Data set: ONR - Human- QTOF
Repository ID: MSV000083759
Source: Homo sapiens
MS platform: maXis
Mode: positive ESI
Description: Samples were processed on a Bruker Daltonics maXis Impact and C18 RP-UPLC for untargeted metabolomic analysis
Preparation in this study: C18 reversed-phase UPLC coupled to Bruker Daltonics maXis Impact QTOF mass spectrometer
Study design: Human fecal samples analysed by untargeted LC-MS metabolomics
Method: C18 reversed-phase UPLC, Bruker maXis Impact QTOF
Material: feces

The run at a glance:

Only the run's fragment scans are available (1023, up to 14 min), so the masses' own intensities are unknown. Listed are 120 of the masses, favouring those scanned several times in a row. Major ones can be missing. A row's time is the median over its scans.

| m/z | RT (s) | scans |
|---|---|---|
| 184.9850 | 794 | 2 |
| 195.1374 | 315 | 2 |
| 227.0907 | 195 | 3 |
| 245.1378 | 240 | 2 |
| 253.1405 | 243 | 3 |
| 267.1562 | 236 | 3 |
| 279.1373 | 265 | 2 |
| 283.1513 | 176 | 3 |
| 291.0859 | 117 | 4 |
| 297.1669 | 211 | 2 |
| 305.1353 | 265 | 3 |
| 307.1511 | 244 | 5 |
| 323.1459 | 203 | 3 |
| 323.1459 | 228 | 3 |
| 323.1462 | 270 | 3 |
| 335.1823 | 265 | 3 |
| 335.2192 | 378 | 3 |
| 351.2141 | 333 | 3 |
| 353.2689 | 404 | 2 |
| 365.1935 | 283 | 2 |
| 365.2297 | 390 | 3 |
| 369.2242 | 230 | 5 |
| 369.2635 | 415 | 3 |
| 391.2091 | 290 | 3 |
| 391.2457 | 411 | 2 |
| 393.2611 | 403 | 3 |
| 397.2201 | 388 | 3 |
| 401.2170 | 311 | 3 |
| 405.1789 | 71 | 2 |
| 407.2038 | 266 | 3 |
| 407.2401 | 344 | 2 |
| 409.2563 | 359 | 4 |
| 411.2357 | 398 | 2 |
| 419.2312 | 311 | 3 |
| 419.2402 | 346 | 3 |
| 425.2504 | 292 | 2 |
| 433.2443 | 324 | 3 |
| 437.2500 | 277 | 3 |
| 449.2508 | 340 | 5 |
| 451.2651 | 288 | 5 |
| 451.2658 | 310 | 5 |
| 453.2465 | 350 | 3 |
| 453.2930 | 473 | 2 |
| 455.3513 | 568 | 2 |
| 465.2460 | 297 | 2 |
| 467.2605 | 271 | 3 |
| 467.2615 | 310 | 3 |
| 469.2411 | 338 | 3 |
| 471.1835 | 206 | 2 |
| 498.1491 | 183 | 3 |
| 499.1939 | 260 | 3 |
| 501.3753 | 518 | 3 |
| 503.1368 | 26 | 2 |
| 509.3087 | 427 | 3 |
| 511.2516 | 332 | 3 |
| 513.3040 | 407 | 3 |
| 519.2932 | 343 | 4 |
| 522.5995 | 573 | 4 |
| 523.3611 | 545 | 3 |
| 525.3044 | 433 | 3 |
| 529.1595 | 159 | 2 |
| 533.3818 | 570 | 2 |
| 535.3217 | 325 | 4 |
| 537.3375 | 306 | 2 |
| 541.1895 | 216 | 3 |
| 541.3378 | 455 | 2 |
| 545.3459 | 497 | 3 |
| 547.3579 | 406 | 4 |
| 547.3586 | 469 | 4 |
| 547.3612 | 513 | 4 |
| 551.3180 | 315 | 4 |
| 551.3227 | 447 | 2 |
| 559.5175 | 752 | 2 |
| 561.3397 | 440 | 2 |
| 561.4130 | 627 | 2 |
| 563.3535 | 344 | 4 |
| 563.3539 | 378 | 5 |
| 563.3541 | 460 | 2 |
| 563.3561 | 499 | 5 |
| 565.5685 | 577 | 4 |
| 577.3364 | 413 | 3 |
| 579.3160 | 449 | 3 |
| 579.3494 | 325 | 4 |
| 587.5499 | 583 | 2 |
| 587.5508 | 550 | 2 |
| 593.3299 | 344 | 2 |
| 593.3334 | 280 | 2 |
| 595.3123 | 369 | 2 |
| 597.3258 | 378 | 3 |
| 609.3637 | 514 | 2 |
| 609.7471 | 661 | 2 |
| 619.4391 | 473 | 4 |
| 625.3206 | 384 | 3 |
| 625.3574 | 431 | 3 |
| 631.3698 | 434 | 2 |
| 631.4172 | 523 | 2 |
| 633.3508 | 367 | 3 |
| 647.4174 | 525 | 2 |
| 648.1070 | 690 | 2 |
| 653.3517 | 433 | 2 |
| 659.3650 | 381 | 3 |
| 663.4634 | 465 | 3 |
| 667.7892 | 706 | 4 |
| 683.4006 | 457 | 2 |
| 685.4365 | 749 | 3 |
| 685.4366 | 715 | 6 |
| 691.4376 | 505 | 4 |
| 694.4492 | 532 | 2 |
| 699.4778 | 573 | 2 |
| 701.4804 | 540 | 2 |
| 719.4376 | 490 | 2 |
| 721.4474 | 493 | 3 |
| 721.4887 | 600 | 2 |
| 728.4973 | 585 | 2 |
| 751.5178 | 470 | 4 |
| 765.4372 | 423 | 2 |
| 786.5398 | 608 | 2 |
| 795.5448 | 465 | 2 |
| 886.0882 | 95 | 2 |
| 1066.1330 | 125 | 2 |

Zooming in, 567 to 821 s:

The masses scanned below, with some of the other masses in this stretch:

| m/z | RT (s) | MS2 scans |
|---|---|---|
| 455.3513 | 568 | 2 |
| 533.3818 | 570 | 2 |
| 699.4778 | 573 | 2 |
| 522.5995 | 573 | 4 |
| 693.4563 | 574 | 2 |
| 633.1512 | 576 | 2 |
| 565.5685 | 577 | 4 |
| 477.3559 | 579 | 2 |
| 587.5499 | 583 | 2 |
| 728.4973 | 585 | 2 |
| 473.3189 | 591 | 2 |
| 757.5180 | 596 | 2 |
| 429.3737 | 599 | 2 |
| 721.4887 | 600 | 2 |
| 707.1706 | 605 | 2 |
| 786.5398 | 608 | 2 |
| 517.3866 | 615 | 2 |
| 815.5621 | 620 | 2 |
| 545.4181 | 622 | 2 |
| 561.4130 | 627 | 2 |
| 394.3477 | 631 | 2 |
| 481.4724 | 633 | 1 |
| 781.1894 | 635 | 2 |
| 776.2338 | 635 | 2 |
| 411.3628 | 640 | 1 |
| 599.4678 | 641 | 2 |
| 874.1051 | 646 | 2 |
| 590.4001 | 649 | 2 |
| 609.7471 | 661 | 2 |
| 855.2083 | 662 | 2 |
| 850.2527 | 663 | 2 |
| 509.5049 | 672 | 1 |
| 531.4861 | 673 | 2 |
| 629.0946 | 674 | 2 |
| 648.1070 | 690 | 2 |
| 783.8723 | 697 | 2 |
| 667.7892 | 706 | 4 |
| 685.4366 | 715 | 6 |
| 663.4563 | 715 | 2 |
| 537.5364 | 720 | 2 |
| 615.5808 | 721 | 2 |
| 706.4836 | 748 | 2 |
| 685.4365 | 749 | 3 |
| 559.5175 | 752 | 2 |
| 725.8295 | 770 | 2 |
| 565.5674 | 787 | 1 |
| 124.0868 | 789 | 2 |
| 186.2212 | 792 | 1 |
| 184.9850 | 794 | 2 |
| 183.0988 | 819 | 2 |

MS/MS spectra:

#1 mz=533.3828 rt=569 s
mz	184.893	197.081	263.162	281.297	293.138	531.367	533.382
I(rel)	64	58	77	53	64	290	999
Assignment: Best ion formula, uncertain: C32H53O6+.

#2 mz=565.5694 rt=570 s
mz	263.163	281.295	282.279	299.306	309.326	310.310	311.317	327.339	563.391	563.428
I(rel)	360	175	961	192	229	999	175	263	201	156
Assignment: Tentatively N-[2-(hexadecanoylamino)ethyl]octadecanamide, CCCCCCCCCCCCCCCCCC(=O)NCCNC(=O)CCCCCCCCCCCCCCC or a related isomer (C36H72N2O2, [M+H]+). A better scan would help confirm this.
Annotated peaks:
- m/z 281.295 C18H37N2+
- m/z 282.279 C18H36NO+
- m/z 299.306 C18H39N2O+
- m/z 309.326 C20H41N2+
- m/z 310.310 C20H40NO+

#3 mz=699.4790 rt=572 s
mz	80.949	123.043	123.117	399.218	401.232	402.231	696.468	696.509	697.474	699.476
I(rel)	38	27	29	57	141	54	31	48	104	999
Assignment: Best ion formula, uncertain: C40H68NaO8+.

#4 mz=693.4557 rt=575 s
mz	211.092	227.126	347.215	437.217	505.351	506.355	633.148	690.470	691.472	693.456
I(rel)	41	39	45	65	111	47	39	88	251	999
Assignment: Ion formula C37H66NaO10+; adduct and structure open. A better scan would help confirm this.

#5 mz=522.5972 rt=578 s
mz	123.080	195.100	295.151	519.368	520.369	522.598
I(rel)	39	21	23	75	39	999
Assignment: Best ion formula, uncertain: C36H76N+.

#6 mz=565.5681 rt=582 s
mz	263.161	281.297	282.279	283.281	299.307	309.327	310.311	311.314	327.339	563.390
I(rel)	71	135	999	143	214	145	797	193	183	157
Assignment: Tentatively N-[2-(hexadecanoylamino)ethyl]octadecanamide, CCCCCCCCCCCCCCCCCC(=O)NCCNC(=O)CCCCCCCCCCCCCCC or a related isomer (C36H72N2O2, [M+H]+). A better scan would help confirm this.
Annotated peaks:
- m/z 282.279 C18H36NO+
- m/z 309.327 C20H41N2+
- m/z 310.311 C20H40NO+

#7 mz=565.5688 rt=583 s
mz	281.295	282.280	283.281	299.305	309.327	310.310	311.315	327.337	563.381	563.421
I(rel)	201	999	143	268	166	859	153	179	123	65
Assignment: Likely N-[2-(hexadecanoylamino)ethyl]octadecanamide, CCCCCCCCCCCCCCCCCC(=O)NCCNC(=O)CCCCCCCCCCCCCCC or a close isomer (C36H72N2O2, [M+H]+).
Annotated peaks:
- m/z 281.295 C18H37N2+
- m/z 282.280 C18H36NO+
- m/z 299.305 C18H39N2O+
- m/z 309.327 C20H41N2+
- m/z 310.310 C20H40NO+
- m/z 327.337 C20H43N2O+

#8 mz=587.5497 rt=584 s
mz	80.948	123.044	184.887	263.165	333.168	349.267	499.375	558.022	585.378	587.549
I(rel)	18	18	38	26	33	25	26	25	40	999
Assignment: Ion formula C36H72N2NaO2+; adduct and structure open. Another ion of the same compound would help confirm this.

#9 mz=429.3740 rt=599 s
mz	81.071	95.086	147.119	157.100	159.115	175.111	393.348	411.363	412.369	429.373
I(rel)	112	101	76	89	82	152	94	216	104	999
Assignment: C29H49O2+; most likely C29H48O2 as [M+H]+. No structure assigned.
Annotated peaks:
- m/z 81.071 C6H9+
- m/z 95.086 C7H11+
- m/z 157.100 C12H13+
- m/z 175.111 C12H15O+
- m/z 411.363 C29H47O+
- m/z 429.373 precursor
Chance of each structure for C29H48O2 [M+H]+:
- CCC(CCC(C)C1CCC2C3C(=O)C=C4CC(O)CCC4(C)C3CCC12C)C(C)C 0.12
- CCC(CCC(C)C1CCC2C3C(C=O)=C4CC(O)CCC4(C)C3CCC12C)C(C)C 0.08
- Stigmastane-3,6-dione, CCC(CCC(C)C1CCC2C3CC(=O)C4CC(=O)CCC4(C)C3CCC12C)C(C)C 0.04
- not listed 0.76

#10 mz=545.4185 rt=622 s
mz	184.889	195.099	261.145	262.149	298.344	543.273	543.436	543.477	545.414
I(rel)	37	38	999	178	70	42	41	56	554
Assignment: C32H58NaO5+; most likely C32H58O5 as [M+Na]+. No structure assigned.
Annotated peaks:
- m/z 261.145 C14H22NaO3+
- m/z 545.414 precursor
Chance of each structure for C32H58O5 [M+Na]+:
- CCCCCCCCCCCCCCCCCC(=O)OC1CCC(C)C23OC(C)C(CC(O)C12C)C3O (in silico) 0.04
- CCCCCCCCCCCCCCCCCC(=O)OC1CCC(O)C2CC(=O)OC(C)CCCCC12 (in silico) 0.03
- CCCCCCCCCCCCCCCCCOC1OC2OC3(C)CCC4C(C)CCC(C1C)C24OO3 (in silico) 0.03
- not listed 0.90

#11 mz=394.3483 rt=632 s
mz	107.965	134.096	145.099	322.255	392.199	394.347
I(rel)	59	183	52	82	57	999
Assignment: Best ion formula, uncertain: C28H44N+. A better scan would help confirm this.

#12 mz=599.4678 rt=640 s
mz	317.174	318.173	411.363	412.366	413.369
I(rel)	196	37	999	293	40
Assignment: C38H63O5+; most likely C38H62O5 as [M+H]+. No structure assigned.
Annotated peaks:
- m/z 317.174 C19H25O4+
- m/z 411.363 C29H47O+
Chance of each structure for C38H62O5 [M+H]+:
- CCC(CCC(C)C1CCC2C3C(=O)C=C4CC(OC(=O)CCCCCCCC(=O)O)CCC4(C)C3CCC12C)C(C)C (in silico) 0.15
- not listed 0.85

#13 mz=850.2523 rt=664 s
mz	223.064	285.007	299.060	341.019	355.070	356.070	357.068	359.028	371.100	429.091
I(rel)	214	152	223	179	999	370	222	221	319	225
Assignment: Reads as siloxane background ion.

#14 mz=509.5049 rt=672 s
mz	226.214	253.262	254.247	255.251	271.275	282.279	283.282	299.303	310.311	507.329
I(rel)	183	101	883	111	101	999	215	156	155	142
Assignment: Tentatively N-[2-(tetradecanoylamino)ethyl]hexadecanamide, CCCCCCCCCCCCCCCC(=O)NCCNC(=O)CCCCCCCCCCCCC or a related isomer (C32H64N2O2, [M+H]+). A better scan would help confirm this.
Annotated peaks:
- m/z 254.247 C16H32NO+
- m/z 271.275 C16H35N2O+
- m/z 282.279 C18H36NO+
- m/z 310.311 C20H40NO+

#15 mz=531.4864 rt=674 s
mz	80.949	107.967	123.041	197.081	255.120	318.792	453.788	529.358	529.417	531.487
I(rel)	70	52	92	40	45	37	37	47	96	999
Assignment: Comes out with scan 14, and together they fit one molecule, C32H64N2O2, as [M+H]+ there and [M+Na]+ here. The ion is then C32H64N2NaO2+.

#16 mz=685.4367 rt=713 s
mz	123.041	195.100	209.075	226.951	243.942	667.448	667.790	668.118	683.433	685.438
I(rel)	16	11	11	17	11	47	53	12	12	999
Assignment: Ion formula C42H63NaO4P+; adduct and structure open. Another ion of the same compound would help confirm this.

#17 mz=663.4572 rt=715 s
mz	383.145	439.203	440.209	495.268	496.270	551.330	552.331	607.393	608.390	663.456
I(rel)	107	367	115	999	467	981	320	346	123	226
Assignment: [M+H]+ of C42H63O4P, probably Tris(2,4-di-tert-butylphenyl)phosphate, CC(C)(C)c1ccc(OP(=O)(Oc2ccc(C(C)(C)C)cc2C(C)(C)C)Oc2ccc(C(C)(C)C)cc2C(C)(C)C)c(C(C)(C)C)c1.

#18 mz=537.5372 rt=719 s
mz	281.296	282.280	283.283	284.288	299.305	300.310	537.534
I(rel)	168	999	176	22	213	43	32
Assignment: Ranked ion formulas (unconfirmed): C34H69N2O2+ 0.16. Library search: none.

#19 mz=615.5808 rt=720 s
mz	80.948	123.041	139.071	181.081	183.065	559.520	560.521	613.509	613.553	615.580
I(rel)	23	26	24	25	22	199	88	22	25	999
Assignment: Reads as inorganic or metal-containing ion.

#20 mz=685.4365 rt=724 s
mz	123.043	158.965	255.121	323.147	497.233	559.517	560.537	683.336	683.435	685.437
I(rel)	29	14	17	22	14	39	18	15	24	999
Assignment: Elutes with scan 17, and the two masses fit one molecule, C42H63O4P, as [M+H]+ there and [M+Na]+ here. The ion is then C42H63NaO4P+.

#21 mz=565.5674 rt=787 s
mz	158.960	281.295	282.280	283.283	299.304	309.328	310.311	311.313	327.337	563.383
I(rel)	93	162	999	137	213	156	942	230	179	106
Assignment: Best ion formula, uncertain: C36H73N2O2+. This spectrum alone may not be enough to confirm it.

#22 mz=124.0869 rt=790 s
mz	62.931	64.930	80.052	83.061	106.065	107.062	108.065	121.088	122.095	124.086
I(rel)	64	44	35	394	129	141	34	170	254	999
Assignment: Ion formula C6H10N3+; adduct and structure open.

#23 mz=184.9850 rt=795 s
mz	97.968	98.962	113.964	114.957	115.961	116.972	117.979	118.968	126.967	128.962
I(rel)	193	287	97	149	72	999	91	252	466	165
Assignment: Reads as inorganic or metal-containing ion.

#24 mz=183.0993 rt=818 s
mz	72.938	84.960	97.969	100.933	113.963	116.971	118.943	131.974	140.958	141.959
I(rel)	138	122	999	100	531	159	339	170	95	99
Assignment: Reads as inorganic or metal-containing ion.

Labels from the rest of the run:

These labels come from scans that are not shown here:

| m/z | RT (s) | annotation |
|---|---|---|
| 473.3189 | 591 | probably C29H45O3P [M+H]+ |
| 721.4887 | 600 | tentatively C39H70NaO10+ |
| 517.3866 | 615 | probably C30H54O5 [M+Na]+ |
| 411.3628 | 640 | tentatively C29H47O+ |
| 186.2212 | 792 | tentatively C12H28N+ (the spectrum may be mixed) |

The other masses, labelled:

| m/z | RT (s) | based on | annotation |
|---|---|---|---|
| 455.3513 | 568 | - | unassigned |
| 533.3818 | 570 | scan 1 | tentatively C32H53O6+ |
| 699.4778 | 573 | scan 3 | tentatively C40H68NaO8+ |
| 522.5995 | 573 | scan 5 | tentatively C36H76N+ |
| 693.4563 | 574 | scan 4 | probably C37H66NaO10+ |
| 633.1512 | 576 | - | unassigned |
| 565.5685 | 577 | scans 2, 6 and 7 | likely N-[2-(hexadecanoylamino)ethyl]octadecanamide or an isomer, C36H72N2O2 [M+H]+, usually a lab contaminant |
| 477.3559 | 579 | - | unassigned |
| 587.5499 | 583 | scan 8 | probably C36H72N2NaO2+ |
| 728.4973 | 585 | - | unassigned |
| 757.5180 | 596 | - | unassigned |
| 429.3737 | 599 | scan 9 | probably C29H48O2 [M+H]+ |
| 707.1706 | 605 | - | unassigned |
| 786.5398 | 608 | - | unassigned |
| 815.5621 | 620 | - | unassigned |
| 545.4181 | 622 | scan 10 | probably C32H58O5 [M+Na]+ |
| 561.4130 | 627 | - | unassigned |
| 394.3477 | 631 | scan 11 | tentatively C28H44N+ |
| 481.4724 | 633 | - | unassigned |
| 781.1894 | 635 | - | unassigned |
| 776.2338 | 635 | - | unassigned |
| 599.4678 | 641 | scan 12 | probably C38H62O5 [M+H]+ |
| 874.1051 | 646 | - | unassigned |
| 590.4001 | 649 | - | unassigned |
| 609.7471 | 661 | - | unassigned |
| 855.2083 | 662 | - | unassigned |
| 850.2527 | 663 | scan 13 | probably a siloxane background ion |
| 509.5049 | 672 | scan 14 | tentatively N-[2-(tetradecanoylamino)ethyl]hexadecanamide or an isomer, C32H64N2O2 [M+H]+, usually a lab contaminant |
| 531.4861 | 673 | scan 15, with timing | probably [M+Na]+ of the molecule that gives 509.5049 (C32H64N2O2), usually a lab contaminant |
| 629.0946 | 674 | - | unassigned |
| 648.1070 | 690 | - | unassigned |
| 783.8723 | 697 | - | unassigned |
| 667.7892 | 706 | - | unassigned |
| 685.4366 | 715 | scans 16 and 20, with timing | probably [M+Na]+ of the molecule that gives 663.4563 (likely Tris(2,4-di-tert-butylphenyl)phosphate), usually a lab contaminant |
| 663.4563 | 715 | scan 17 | likely Tris(2,4-di-tert-butylphenyl)phosphate, C42H63O4P [M+H]+, usually a lab contaminant |
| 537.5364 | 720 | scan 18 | unassigned |
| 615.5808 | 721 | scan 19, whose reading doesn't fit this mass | unassigned |
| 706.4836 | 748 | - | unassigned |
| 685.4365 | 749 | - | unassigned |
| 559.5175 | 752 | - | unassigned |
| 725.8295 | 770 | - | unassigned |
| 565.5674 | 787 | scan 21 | tentatively C36H73N2O2+ |
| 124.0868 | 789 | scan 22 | probably C6H10N3+ |
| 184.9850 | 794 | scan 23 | probably an inorganic or metal-containing ion |
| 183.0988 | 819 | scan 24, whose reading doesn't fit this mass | unassigned |

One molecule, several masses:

- At 672 s, 2 masses probably come from one molecule, tentatively N-[2-(tetradecanoylamino)ethyl]hexadecanamide or an isomer (C32H64N2O2), usually a lab contaminant: 509.5049 [M+H]+ and 531.4861 [M+Na]+.
- At 715 s, 2 masses probably come from one molecule, likely Tris(2,4-di-tert-butylphenyl)phosphate (C42H63O4P), usually a lab contaminant: 663.4563 [M+H]+ and 685.4366 [M+Na]+.